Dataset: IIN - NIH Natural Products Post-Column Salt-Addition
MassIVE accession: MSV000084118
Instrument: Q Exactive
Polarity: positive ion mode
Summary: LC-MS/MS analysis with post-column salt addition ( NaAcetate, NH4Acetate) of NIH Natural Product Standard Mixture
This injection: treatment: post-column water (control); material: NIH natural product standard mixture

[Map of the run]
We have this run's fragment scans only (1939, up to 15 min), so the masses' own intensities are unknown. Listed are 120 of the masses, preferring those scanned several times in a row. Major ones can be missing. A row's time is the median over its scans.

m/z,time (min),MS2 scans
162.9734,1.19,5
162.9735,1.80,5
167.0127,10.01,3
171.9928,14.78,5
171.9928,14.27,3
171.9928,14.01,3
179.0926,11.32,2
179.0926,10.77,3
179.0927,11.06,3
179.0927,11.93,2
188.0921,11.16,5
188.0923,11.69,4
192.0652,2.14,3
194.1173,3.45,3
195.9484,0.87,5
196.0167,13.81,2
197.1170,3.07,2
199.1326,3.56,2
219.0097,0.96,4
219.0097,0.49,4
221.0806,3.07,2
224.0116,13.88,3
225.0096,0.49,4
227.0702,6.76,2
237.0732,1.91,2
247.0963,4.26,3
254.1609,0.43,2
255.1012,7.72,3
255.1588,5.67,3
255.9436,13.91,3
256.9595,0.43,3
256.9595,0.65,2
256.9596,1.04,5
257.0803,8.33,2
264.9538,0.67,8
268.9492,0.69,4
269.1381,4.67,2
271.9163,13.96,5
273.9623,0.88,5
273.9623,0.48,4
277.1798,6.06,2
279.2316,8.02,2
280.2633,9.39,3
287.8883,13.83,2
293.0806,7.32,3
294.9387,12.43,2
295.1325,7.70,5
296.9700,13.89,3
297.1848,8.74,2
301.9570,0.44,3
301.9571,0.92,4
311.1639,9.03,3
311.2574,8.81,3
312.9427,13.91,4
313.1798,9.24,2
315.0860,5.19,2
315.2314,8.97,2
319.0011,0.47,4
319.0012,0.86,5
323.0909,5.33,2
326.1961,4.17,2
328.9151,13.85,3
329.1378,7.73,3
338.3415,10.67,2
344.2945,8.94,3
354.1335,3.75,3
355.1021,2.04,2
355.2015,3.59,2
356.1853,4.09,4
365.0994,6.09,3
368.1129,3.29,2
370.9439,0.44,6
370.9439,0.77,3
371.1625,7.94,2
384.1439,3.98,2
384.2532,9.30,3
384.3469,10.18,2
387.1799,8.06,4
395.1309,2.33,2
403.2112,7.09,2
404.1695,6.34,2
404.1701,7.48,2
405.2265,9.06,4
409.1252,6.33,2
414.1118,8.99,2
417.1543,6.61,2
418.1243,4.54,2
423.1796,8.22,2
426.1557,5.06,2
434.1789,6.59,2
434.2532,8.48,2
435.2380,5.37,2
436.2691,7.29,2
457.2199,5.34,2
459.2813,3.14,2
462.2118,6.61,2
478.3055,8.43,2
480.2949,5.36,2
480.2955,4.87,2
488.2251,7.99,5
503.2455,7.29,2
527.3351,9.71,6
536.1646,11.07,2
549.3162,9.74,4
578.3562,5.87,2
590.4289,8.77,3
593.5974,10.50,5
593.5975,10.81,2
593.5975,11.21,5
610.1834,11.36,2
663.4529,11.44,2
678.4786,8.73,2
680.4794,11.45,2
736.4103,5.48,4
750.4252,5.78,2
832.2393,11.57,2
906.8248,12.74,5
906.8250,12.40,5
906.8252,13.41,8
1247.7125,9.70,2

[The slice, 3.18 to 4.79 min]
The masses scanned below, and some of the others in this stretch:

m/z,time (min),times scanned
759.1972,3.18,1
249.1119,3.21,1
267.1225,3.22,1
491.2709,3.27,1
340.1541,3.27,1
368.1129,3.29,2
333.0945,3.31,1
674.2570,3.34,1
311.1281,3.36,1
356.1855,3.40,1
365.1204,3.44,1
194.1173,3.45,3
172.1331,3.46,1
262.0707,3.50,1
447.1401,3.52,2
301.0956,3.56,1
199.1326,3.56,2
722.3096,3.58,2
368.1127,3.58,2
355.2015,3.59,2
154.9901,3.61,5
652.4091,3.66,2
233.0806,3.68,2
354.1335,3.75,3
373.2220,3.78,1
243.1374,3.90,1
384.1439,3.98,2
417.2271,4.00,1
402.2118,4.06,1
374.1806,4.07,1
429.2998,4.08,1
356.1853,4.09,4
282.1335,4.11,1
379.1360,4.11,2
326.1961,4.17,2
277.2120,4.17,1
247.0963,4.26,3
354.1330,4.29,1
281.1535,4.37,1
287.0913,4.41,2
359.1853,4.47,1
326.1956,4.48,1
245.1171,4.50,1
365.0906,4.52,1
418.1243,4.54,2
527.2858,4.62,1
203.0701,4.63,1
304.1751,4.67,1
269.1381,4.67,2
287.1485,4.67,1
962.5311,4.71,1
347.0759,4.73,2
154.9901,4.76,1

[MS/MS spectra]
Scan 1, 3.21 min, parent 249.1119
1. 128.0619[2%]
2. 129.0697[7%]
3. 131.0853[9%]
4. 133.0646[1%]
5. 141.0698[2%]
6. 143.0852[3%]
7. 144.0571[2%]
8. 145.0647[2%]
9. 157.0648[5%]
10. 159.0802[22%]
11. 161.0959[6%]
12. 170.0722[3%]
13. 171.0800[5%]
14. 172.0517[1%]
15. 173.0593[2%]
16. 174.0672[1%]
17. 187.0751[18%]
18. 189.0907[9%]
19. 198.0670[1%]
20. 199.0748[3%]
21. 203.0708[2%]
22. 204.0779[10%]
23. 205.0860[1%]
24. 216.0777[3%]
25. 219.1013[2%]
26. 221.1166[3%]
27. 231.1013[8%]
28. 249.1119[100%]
The ion is C14H17O4+. Estimated probability 1.00.
Peaks: m/z 129.0697 C10H9+; m/z 131.0853 C10H11+; m/z 133.0646 C9H9O+; m/z 141.0698 C11H9+; m/z 143.0852 C11H11+; m/z 145.0647 C10H9O+; m/z 157.0648 C11H9O+ (loss of C3H8O3); m/z 159.0802 C11H11O+ (loss of C3H6O3); m/z 161.0959 C11H13O+ (loss of C3H4O3); m/z 170.0722 C12H10O+•; m/z 171.0800 C12H11O+ (loss of C2H6O3); m/z 173.0593 C11H9O2+ (loss of C3H8O2); m/z 187.0751 C12H11O2+ (loss of C2H6O2); m/z 189.0907 C12H13O2+ (loss of C2H4O2); m/z 199.0748 C13H11O2+; m/z 203.0708 C12H11O3+ (loss of C2H6O); m/z 204.0779 C12H12O3+•; m/z 205.0860 C12H13O3+ (loss of C2H4O); m/z 216.0777 C13H12O3+•; m/z 219.1013 C13H15O3+ (loss of CH2O); m/z 221.1166 C13H17O3+ (loss of CO); m/z 231.1013 C14H15O3+ (loss of H2O); m/z 249.1119 C14H17O4+ precursor

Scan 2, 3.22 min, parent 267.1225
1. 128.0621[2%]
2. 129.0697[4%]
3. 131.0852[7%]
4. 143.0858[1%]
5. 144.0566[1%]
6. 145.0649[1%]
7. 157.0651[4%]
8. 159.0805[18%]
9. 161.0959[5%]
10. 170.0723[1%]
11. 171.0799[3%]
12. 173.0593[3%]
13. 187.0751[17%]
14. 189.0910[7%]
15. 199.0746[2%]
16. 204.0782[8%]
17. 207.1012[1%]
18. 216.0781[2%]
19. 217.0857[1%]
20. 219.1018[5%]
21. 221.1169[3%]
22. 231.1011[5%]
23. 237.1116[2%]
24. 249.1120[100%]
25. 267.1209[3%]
C14H19O5+; most likely C14H18O5 as [M+H]+. No structure assigned. Estimated probability 0.93.
Peaks: m/z 129.0697 C10H9+; m/z 131.0852 C10H11+; m/z 159.0805 C11H11O+; m/z 161.0959 C11H13O+; m/z 187.0751 C12H11O2+; m/z 189.0910 C12H13O2+ (loss of C2H6O3); m/z 219.1018 C13H15O3+ (loss of CH4O2); m/z 231.1011 C14H15O3+ (loss of 2 H2O); m/z 249.1120 C14H17O4+ (loss of H2O); m/z 267.1209 C14H19O5+ precursor

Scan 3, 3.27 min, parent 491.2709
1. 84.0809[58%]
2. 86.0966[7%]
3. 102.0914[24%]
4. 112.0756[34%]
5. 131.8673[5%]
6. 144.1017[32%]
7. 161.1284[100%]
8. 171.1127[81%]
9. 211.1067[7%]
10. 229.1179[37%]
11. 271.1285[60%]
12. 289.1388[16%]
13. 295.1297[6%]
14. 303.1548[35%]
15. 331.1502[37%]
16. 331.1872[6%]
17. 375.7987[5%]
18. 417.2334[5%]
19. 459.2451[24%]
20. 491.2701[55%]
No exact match. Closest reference: arthrobactin, CC(=O)N(O)CCCCCNC(=O)CC(O)(CC(=O)NCCCCCN(O)C(C)=O)C(=O)O ([M+H]+ 477.2555), shifted by +14.0157 (+CH2). Ion C21H39N4O9+, neutral C21H38N4O9. Likely change: one more CH2 (methylated form or homolog). The scaffold is a hypothesis.
Peaks: m/z 84.0809 C5H10N+; m/z 86.0966 C5H12N+; m/z 102.0914 C5H12NO+; m/z 112.0756 C6H10NO+; m/z 144.1017 C7H14NO2+; m/z 161.1284 C7H17N2O2+; m/z 171.1127 C8H15N2O2+; m/z 211.1067 C10H15N2O3+; m/z 229.1179 C10H17N2O4+; m/z 271.1285 C12H19N2O5+; m/z 289.1388 C12H21N2O6+; m/z 303.1548 C13H23N2O6+; m/z 331.1502 C14H23N2O7+; m/z 417.2334 C18H33N4O7+ (loss of C3H6O2); m/z 459.2451 C20H35N4O8+ (loss of CH4O); m/z 491.2701 C21H39N4O9+ precursor

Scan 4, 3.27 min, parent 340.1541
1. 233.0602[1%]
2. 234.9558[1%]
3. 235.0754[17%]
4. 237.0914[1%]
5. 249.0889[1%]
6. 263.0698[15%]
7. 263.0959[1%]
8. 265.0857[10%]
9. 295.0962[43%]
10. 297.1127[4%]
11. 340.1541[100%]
C20H22NO4+; most likely C20H22NO4 as [M]+. No structure assigned. Estimated probability 0.86.
Possible structures for C20H22NO4 [M]+ (probability): N-methylcaryachine, COc1cc2c(cc1O)CC1c3cc4c(cc3CC2[N+]1(C)C)OCO4, p=12%; COc1cc2c(cc1O)C1Cc3cc4c(cc3C(C2)[N+]1(C)C)OCO4, p=7%; COc1ccc2c(c1O)C1Cc3cc4c(cc3C(C2)[N+]1(C)C)OCO4, p=3%; none of these, p=78%
Peaks: m/z 235.0754 C16H11O2+; m/z 263.0698 C17H11O3+; m/z 265.0857 C17H13O3+ (loss of C3H9NO); m/z 295.0962 C18H15O4+ (loss of C2H7N); m/z 297.1127 C18H17O4+ (loss of C2H5N); m/z 340.1541 C20H22NO4+ precursor

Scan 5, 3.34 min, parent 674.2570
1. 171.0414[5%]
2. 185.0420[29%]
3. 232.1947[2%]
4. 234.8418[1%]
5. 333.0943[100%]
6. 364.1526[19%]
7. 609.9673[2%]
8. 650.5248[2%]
Tentative formulas, best first: C35H41NNaO11+, score 0.46.

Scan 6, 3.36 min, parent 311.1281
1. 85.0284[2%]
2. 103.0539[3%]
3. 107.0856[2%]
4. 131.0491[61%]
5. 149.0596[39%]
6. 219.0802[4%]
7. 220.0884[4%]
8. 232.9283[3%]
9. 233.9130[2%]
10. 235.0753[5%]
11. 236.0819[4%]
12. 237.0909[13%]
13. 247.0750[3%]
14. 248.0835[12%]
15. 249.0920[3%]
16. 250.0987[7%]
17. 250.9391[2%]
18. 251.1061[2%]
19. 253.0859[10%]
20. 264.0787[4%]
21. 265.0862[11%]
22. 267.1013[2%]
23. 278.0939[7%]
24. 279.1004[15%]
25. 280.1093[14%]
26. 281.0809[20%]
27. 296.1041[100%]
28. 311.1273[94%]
C19H19O4+; most likely C19H18O4 as [M+H]+. No structure assigned. Estimated probability 0.95.
Peaks: m/z 131.0491 C9H7O+; m/z 149.0596 C9H9O2+; m/z 235.0753 C16H11O2+ (loss of C3H8O2); m/z 237.0909 C16H13O2+ (loss of C3H6O2); m/z 248.0835 C17H12O2+•; m/z 253.0859 C16H13O3+ (loss of C3H6O); m/z 265.0862 C17H13O3+ (loss of C2H6O); m/z 279.1004 C18H15O3+ (loss of CH4O); m/z 280.1093 C18H16O3+•; m/z 281.0809 C17H13O4+ (loss of C2H6); m/z 296.1041 C18H16O4+•; m/z 311.1273 C19H19O4+ precursor

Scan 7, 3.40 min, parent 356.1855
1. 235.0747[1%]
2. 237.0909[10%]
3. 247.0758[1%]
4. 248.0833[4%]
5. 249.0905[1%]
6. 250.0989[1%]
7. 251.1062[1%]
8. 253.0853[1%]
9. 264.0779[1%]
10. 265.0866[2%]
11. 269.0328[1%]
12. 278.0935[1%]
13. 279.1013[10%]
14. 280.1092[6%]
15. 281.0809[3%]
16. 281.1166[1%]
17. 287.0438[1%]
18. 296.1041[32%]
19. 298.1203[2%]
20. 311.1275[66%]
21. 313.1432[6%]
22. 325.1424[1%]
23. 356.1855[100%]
The ion is C21H26NO4+. Estimated probability 1.00.
Peaks: m/z 237.0909 C16H13O2+; m/z 279.1013 C18H15O3+; m/z 296.1041 C18H16O4+•; m/z 311.1275 C19H19O4+ (loss of C2H7N); m/z 313.1432 C19H21O4+ (loss of C2H5N); m/z 356.1855 C21H26NO4+ precursor

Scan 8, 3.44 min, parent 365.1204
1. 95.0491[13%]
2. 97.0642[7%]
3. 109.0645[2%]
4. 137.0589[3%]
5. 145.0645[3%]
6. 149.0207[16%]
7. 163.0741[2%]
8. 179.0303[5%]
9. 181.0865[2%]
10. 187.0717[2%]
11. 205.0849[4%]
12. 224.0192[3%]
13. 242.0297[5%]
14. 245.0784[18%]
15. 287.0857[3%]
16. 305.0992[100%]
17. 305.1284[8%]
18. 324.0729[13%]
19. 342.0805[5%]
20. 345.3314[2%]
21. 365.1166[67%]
[(E)-3-acetyloxy-6,7-dihydroxy-7-(6-oxo-2,3-dihydropyran-2-yl)hept-4-en-2-yl] acetate, C16H22O8, [M+Na]+, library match (level 2). SMILES CC(=O)OC(C)C(C=CC(O)C(O)C1CC=CC(=O)O1)OC(C)=O Isomers are not excluded.
Peaks: m/z 95.0491 C6H7O+; m/z 97.0642 C6H9O+; m/z 109.0645 C7H9O+; m/z 145.0645 C10H9O+; m/z 149.0207 C6H6NaO3+; m/z 179.0303 C7H8NaO4+; m/z 205.0849 C12H13O3+; m/z 245.0784 C12H14NaO4+; m/z 305.0992 C14H18NaO6+ (loss of C2H4O2); m/z 365.1166 C16H22NaO8+ precursor

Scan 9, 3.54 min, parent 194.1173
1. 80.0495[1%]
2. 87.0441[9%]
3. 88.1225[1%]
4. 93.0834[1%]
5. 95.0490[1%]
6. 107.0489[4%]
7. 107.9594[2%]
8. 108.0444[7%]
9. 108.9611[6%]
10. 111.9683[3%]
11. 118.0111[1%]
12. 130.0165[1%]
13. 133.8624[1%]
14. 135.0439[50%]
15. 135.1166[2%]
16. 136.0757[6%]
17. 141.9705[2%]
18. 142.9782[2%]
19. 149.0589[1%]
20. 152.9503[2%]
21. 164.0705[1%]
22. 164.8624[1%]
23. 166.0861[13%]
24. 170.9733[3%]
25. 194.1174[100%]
C11H16NO2+; most likely C11H15NO2 as [M+H]+. No structure assigned. Estimated probability 0.78.
Possible structures (probability): isoproterenol, CC(C)NCC(O)c1ccc(O)c(O)c1 as [M+H-H2O]+, p=5%; 2-phenyl-2-(propylamino)acetic acid, CCCNC(C(=O)O)c1ccccc1 as [M+H]+, p=5%; 2-phenyl-2-(propan-2-ylamino)acetic acid, CC(C)NC(C(=O)O)c1ccccc1 as [M+H]+, p=3%; none of these, p=87%
Peaks: m/z 87.0441 C4H7O2+; m/z 107.0489 C7H7O+ (loss of C4H9NO); m/z 108.0444 C6H6NO+ (loss of C5H10O); m/z 135.0439 C8H7O2+ (loss of C3H9N); m/z 136.0757 C8H10NO+ (loss of C3H6O); m/z 166.0861 C9H12NO2+ (loss of C2H4); m/z 194.1174 C11H16NO2+ precursor

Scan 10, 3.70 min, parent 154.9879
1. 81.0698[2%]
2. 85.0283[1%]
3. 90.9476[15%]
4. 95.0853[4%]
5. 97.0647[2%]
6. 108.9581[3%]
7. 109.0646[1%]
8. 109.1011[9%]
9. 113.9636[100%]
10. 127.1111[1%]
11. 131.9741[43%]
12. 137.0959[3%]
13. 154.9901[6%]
Reads as inorganic or metal-containing ion. Estimated probability 0.80.

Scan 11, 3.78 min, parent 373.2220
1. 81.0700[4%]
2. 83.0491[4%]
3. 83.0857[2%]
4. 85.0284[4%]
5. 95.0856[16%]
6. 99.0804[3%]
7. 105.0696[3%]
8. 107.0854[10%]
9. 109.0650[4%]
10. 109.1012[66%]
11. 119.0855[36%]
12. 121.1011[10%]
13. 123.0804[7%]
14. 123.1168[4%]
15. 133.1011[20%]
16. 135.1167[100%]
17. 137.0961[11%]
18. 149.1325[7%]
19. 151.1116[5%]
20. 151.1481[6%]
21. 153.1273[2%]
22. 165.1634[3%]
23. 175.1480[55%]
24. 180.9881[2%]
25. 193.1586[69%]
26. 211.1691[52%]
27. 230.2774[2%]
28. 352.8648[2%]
C19H33O7+; most likely C19H32O7 as [M+H]+. No structure assigned. Estimated probability 0.98.
Possible structures for C19H32O7 [M+H]+ (probability): CC1=CC(=O)CC(C)(C)C1CCC(C)OC1OC(CO)C(O)C(O)C1O, p=12%; none of these, p=88%
Peaks: m/z 81.0700 C6H9+; m/z 85.0284 C4H5O2+; m/z 95.0856 C7H11+; m/z 107.0854 C8H11+; m/z 109.0650 C7H9O+; m/z 109.1012 C8H13+; m/z 119.0855 C9H11+; m/z 121.1011 C9H13+; m/z 123.0804 C8H11O+; m/z 133.1011 C10H13+; m/z 135.1167 C10H15+; m/z 137.0961 C9H13O+; m/z 149.1325 C11H17+; m/z 151.1116 C10H15O+; m/z 151.1481 C11H19+; m/z 175.1480 C13H19+; m/z 193.1586 C13H21O+; m/z 211.1691 C13H23O2+

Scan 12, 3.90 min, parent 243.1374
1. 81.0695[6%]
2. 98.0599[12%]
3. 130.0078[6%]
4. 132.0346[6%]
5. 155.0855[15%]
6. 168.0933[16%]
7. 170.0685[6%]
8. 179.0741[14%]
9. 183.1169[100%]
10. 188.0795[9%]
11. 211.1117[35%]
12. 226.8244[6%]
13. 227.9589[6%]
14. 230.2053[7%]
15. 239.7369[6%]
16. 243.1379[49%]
Tentative composition C16H19O2+. Another ion of the same compound would help confirm this. Estimated probability 0.61.
Peaks: m/z 81.0695 C6H9+; m/z 155.0855 C12H11+ (loss of C4H8O2); m/z 168.0933 C13H12+•; m/z 183.1169 C14H15+ (loss of C2H4O2); m/z 211.1117 C15H15O+ (loss of CH4O); m/z 243.1379 C16H19O2+ precursor

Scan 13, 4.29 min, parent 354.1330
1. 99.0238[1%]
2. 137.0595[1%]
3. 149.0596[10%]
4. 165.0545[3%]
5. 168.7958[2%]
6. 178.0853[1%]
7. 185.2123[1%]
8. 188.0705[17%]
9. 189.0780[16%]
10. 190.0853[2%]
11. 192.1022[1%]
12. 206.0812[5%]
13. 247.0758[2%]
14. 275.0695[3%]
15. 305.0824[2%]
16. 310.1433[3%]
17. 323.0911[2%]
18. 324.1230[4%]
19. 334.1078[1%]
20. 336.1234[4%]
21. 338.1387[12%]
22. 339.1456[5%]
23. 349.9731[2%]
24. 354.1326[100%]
Tentative: Protopine (C20H19NO5, [M+H]+), CN1CCc2cc3c(cc2C(=O)Cc2ccc4c(c2C1)OCO4)OCO3, or a close isomer. Alternative with the same formula: 3-methyl-8,10,20,22-tetraoxa-3-azapentacyclo[15.7.0.0,.0,.0,]tetracosa-1(17),5,7(11),12,18,23-hexaen-14-one (CN1Cc2cc3c(cc2CCC(=O)c2cc4c(cc2C1)OCO4)OCO3). Class: Alkaloids and derivatives > Protopine alkaloids.
Peaks: m/z 149.0596 C9H9O2+; m/z 165.0545 C9H9O3+; m/z 178.0853 C10H12NO2+; m/z 188.0705 C11H10NO2+; m/z 189.0780 C11H11NO2+•; m/z 190.0853 C11H12NO2+; m/z 192.1022 C11H14NO2+; m/z 206.0812 C11H12NO3+; m/z 247.0758 C17H11O2+; m/z 275.0695 C18H11O3+; m/z 323.0911 C19H15O5+ (loss of CH5N); m/z 336.1234 C20H18NO4+ (loss of H2O); m/z 354.1326 C20H20NO5+ precursor

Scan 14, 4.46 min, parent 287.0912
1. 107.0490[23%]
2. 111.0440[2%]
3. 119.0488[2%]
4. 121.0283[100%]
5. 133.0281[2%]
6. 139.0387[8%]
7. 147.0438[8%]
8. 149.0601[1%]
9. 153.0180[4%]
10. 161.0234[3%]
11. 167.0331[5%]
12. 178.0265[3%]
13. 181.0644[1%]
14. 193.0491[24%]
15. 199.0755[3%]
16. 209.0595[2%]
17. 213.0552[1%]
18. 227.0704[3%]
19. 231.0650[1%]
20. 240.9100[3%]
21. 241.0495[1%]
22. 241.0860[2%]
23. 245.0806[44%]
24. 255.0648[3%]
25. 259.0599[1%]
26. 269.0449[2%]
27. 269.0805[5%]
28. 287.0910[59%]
[M+H]+ of licochalcone B (C16H14O5); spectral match. COc1c(C=CC(=O)c2ccc(O)cc2)ccc(O)c1O. Belongs to Phenylpropanoids and polyketides > Linear 1,3-diarylpropanoids.
Peaks: m/z 107.0490 C7H7O+; m/z 121.0283 C7H5O2+ (*C(=O)c1ccc(O)cc1); m/z 139.0387 C7H7O3+ (*c1ccc(O)c(O)c1OC); m/z 147.0438 C9H7O2+ coumaroyl acylium; m/z 161.0234 C9H5O3+; m/z 167.0331 C8H7O4+; m/z 193.0491 C10H9O4+ (*C(=O)C=Cc1ccc(O)c(O)c1OC); m/z 227.0704 C14H11O3+ (loss of C2H4O2); m/z 245.0806 C14H13O4+ (loss of C2H2O); m/z 255.0648 C15H11O4+ (loss of CH4O); m/z 269.0805 C16H13O4+ (loss of H2O); m/z 287.0910 C16H15O5+ precursor

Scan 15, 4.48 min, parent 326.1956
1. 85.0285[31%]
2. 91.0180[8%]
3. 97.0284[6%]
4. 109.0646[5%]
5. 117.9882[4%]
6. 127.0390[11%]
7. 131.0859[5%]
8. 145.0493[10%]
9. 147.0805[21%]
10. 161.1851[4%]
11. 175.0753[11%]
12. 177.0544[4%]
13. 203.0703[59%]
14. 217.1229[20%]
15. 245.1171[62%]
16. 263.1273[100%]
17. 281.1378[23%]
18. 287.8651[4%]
C17H28NO5+; most likely C17H24O5 as [M+NH4]+. No structure assigned. This scan alone may not settle the call. Estimated probability 0.90.
Possible structures for C17H24O5 [M+NH4]+ (probability): CCOC(=O)C1=CC2C(C(C)C)CCC3(CO3)C2C(=O)OC1, p=28%; none of these, p=72%
Peaks: m/z 85.0285 C4H5O2+; m/z 97.0284 C5H5O2+; m/z 109.0646 C7H9O+; m/z 127.0390 C6H7O3+; m/z 131.0859 C10H11+; m/z 145.0493 C6H9O4+; m/z 147.0805 C10H11O+; m/z 175.0753 C11H11O2+; m/z 177.0544 C10H9O3+; m/z 217.1229 C14H17O2+; m/z 245.1171 C15H17O3+; m/z 263.1273 C15H19O4+; m/z 281.1378 C15H21O5+ (loss of C2H7N)

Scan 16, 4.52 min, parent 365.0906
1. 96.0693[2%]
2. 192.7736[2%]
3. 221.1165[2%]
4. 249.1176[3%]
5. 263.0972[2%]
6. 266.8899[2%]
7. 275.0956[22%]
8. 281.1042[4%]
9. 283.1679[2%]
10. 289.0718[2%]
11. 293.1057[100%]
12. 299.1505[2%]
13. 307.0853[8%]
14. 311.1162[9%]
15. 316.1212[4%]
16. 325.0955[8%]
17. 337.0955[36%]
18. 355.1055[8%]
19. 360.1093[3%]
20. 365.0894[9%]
Reads as metal adduct ion. Estimated probability 0.72.

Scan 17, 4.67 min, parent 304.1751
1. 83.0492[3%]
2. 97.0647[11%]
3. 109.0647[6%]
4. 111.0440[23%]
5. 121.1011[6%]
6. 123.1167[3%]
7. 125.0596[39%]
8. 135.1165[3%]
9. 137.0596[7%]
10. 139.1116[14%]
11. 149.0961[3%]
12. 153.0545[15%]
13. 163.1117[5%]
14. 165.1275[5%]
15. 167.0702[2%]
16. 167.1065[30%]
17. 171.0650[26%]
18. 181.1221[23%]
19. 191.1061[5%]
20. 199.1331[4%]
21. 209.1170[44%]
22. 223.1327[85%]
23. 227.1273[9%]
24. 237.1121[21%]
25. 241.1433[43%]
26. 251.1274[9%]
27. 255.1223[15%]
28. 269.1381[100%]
[M+NH4]+ of methyl 2-ethyl-4-[(3R,4R,5S)-5-hydroxy-4,5-dimethyl-2-oxooxolan-3-yl]-2-methyl-3-oxobutanoate (C14H22O6); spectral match. CCC(C)(C(=O)CC1C(=O)OC(C)(O)C1C)C(=O)OC Regioisomers cannot be ruled out by MS2. Class: Fatty Acyls.
Peaks: m/z 109.0647 C7H9O+; m/z 111.0440 C6H7O2+; m/z 121.1011 C9H13+; m/z 123.1167 C9H15+; m/z 125.0596 C7H9O2+; m/z 137.0596 C8H9O2+; m/z 139.1116 C9H15O+; m/z 149.0961 C10H13O+; m/z 153.0545 C8H9O3+; m/z 165.1275 C11H17O+; m/z 167.0702 C9H11O3+; m/z 167.1065 C10H15O2+; m/z 171.0650 C8H11O4+ (*C(=O)CC1C(=O)OC(C)(O)C1C); m/z 181.1221 C11H17O2+; m/z 191.1061 C12H15O2+; m/z 199.1331 C11H19O3+; m/z 209.1170 C12H17O3+; m/z 223.1327 C13H19O3+; m/z 227.1273 C12H19O4+ (*C(C)(CC)C(=O)CC1C(=O)OC(C)(O)C1C); m/z 237.1121 C13H17O4+; m/z 241.1433 C13H21O4+ (loss of CH5NO2); m/z 251.1274 C14H19O4+ (loss of 2 H2O + NH3); m/z 255.1223 C13H19O5+; m/z 269.1381 C14H21O5+ (loss of H2O + NH3)

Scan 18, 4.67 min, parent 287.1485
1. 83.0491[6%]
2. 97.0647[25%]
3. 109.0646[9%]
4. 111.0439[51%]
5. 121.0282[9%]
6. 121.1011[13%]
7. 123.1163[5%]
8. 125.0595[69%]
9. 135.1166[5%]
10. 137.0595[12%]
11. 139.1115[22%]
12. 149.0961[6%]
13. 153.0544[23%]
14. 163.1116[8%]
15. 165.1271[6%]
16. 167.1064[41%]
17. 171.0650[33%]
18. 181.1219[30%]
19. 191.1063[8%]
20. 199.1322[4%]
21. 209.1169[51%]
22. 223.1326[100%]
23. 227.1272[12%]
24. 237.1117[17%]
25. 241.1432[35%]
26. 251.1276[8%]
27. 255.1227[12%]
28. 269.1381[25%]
Appears at about the same time as scan 17, and together they fit one molecule, C14H22O6, as [M+NH4]+ there and [M+H]+ here. [M+H]+, C14H22O6, CCC(C)(C(=O)CC1C(=O)OC(C)(O)C1C)C(=O)OC, methyl 2-ethyl-4-[(3R,4R,5S)-5-hydroxy-4,5-dimethyl-2-oxooxolan-3-yl]-2-methyl-3-oxobutanoate [level 2] Stereochemistry is not determined.
Peaks: m/z 83.0491 C5H7O+; m/z 97.0647 C6H9O+; m/z 109.0646 C7H9O+; m/z 111.0439 C6H7O2+; m/z 121.1011 C9H13+; m/z 123.1163 C9H15+; m/z 125.0595 C7H9O2+; m/z 135.1166 C10H15+; m/z 137.0595 C8H9O2+; m/z 139.1115 C9H15O+; m/z 149.0961 C10H13O+; m/z 153.0544 C8H9O3+; m/z 163.1116 C11H15O+; m/z 165.1271 C11H17O+; m/z 167.1064 C10H15O2+; m/z 171.0650 C8H11O4+ (*C(=O)CC1C(=O)OC(C)(O)C1C); m/z 181.1219 C11H17O2+; m/z 191.1063 C12H15O2+; m/z 199.1322 C11H19O3+ (loss of C3H4O3); m/z 209.1169 C12H17O3+ (loss of C2H6O3); m/z 223.1326 C13H19O3+ (loss of CH2O2 + H2O); m/z 227.1272 C12H19O4+ (*C(C)(CC)C(=O)CC1C(=O)OC(C)(O)C1C); m/z 237.1117 C13H17O4+; m/z 241.1432 C13H21O4+ (loss of CH2O2); m/z 251.1276 C14H19O4+ (loss of 2 H2O)

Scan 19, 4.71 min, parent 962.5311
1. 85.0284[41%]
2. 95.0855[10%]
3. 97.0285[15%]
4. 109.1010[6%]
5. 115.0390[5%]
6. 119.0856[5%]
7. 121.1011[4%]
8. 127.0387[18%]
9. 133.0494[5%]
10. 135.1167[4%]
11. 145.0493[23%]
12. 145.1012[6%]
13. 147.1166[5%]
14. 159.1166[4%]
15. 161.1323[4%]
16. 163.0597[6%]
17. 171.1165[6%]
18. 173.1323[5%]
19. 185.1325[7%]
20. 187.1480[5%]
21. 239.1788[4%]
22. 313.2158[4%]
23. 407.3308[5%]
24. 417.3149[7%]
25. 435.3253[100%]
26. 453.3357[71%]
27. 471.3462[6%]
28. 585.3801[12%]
Level 2: C47H76O19 | [M+NH4]+ | CC(=CCCC(C)C1CC(O)C2(C)C3CCC4C(C)(C)C(OC5OC(COC6OCC(O)C(O)C6O)C(O)C(O)C5O)CCC45CC35CC(O)C12C)C(=O)OC1OC(CO)C(O)C(O)C1O Regioisomers cannot be ruled out by MS2.
Peaks: m/z 85.0284 C4H5O2+; m/z 95.0855 C7H11+; m/z 97.0285 C5H5O2+; m/z 109.1010 C8H13+; m/z 115.0390 C5H7O3+; m/z 119.0856 C9H11+; m/z 121.1011 C9H13+; m/z 127.0387 C6H7O3+; m/z 133.0494 C5H9O4+; m/z 135.1167 C10H15+; m/z 145.0493 C6H9O4+; m/z 145.1012 C11H13+; m/z 147.1166 C11H15+; m/z 159.1166 C12H15+; m/z 161.1323 C12H17+; m/z 163.0597 C6H11O5+; m/z 171.1165 C13H15+; m/z 173.1323 C13H17+; m/z 185.1325 C14H17+; m/z 187.1480 C14H19+; m/z 239.1788 C18H23+; m/z 313.2158 C21H29O2+; m/z 407.3308 C29H43O+; m/z 417.3149 C30H41O+; m/z 435.3253 C30H43O2+; m/z 453.3357 C30H45O3+

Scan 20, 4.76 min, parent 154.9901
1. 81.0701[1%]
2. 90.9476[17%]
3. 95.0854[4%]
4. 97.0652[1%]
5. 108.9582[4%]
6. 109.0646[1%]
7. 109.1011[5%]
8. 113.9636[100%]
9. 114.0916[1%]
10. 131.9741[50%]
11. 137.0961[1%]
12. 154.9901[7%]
Probably not a sample metabolite as such: iron adduct ion, FeC4H7N2O+. Estimated probability 0.92.

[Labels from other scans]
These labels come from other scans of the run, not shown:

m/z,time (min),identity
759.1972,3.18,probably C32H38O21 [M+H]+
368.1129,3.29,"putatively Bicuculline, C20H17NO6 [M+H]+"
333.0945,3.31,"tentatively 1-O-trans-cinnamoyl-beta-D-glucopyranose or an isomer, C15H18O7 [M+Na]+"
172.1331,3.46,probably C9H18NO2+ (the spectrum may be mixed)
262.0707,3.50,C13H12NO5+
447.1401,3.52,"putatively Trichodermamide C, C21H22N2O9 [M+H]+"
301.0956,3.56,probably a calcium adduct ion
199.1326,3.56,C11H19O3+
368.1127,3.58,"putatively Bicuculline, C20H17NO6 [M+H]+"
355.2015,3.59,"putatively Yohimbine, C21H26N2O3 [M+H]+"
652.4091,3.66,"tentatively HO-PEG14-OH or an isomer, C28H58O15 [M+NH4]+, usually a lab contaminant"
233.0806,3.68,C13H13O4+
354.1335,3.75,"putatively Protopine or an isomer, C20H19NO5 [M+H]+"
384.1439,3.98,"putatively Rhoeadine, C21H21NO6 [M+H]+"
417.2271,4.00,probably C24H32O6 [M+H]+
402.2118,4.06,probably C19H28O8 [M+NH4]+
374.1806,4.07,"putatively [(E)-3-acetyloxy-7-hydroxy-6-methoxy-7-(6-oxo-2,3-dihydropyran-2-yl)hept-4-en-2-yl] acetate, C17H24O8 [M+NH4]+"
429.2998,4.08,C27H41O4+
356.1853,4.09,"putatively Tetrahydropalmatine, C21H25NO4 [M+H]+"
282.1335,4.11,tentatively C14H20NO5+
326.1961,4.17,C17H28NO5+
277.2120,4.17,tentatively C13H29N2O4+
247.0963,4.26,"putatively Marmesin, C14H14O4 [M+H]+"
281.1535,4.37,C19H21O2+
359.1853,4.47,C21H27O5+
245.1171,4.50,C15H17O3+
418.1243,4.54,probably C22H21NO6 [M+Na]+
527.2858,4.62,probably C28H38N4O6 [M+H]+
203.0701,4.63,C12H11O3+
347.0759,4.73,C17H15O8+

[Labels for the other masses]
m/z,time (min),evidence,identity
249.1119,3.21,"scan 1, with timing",probably [M+H-H2O]+ of the molecule that gives 267.1225 (C14H18O5)
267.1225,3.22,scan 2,probably C14H18O5 [M+H]+
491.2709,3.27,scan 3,probably C21H38N4O9 [M+H]+
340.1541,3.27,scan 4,probably C20H22NO4 [M]+
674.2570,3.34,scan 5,not assigned
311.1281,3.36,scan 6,probably C19H18O4 [M+H]+
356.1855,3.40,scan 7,C21H26NO4+
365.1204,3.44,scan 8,"putatively [(E)-3-acetyloxy-6,7-dihydroxy-7-(6-oxo-2,3-dihydropyran-2-yl)hept-4-en-2-yl] acetate, C16H22O8 [M+Na]+"
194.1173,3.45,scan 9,probably C11H15NO2 [M+H]+
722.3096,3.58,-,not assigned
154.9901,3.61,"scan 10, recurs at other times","probably an inorganic or metal-containing ion (perhaps background, or a peak's tail)"
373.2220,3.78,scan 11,probably C19H32O7 [M+H]+
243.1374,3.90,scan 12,tentatively C16H19O2+
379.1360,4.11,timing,probably [M+Na]+ of the molecule that gives 374.1806 (C17H24O8)
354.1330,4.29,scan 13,"tentatively Protopine or an isomer, C20H19NO5 [M+H]+"
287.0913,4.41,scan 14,"putatively licochalcone B, C16H14O5 [M+H]+"
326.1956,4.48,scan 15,probably C17H24O5 [M+NH4]+
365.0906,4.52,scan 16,probably a metal adduct ion
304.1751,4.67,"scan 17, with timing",probably [M+NH4]+ of the molecule that gives 287.1485 (C14H22O6)
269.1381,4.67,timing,probably [M+H-H2O]+ of the molecule that gives 287.1485 (C14H22O6)
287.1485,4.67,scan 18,"putatively methyl 2-ethyl-4-[(3R,4R,5S)-5-hydroxy-4,5-dimethyl-2-oxooxolan-3-yl]-2-methyl-3-oxobutanoate, C14H22O6 [M+H]+"
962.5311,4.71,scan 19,"putatively CC(=CCCC(C)C1CC(O)C2(C)C3CCC4C(C)(C)C(OC5OC(COC6OCC(O)C(O)C6O)C(O)C(O)C5O)CCC45CC35CC(O)C12C)C(=O)OC1OC(CO)C(O)C(O)C1O or an isomer, C47H76O19 [M+NH4]+"
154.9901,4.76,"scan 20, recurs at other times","probably an iron adduct ion (perhaps background, or a peak's tail)"

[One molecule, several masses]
- At 3.22 min, 2 masses probably come from one molecule, C14H18O5: 267.1225 [M+H]+ and 249.1119 [M+H-H2O]+.
- At 4.07 min, 2 masses probably come from one molecule, putatively [(E)-3-acetyloxy-7-hydroxy-6-methoxy-7-(6-oxo-2,3-dihydropyran-2-yl)hept-4-en-2-yl] acetate (C17H24O8): 374.1806 [M+NH4]+ and 379.1360 [M+Na]+.
- At 4.67 min, 3 masses probably come from one molecule, putatively methyl 2-ethyl-4-[(3R,4R,5S)-5-hydroxy-4,5-dimethyl-2-oxooxolan-3-yl]-2-methyl-3-oxobutanoate (C14H22O6): 287.1485 [M+H]+, 304.1751 [M+NH4]+ and 269.1381 [M+H-H2O]+.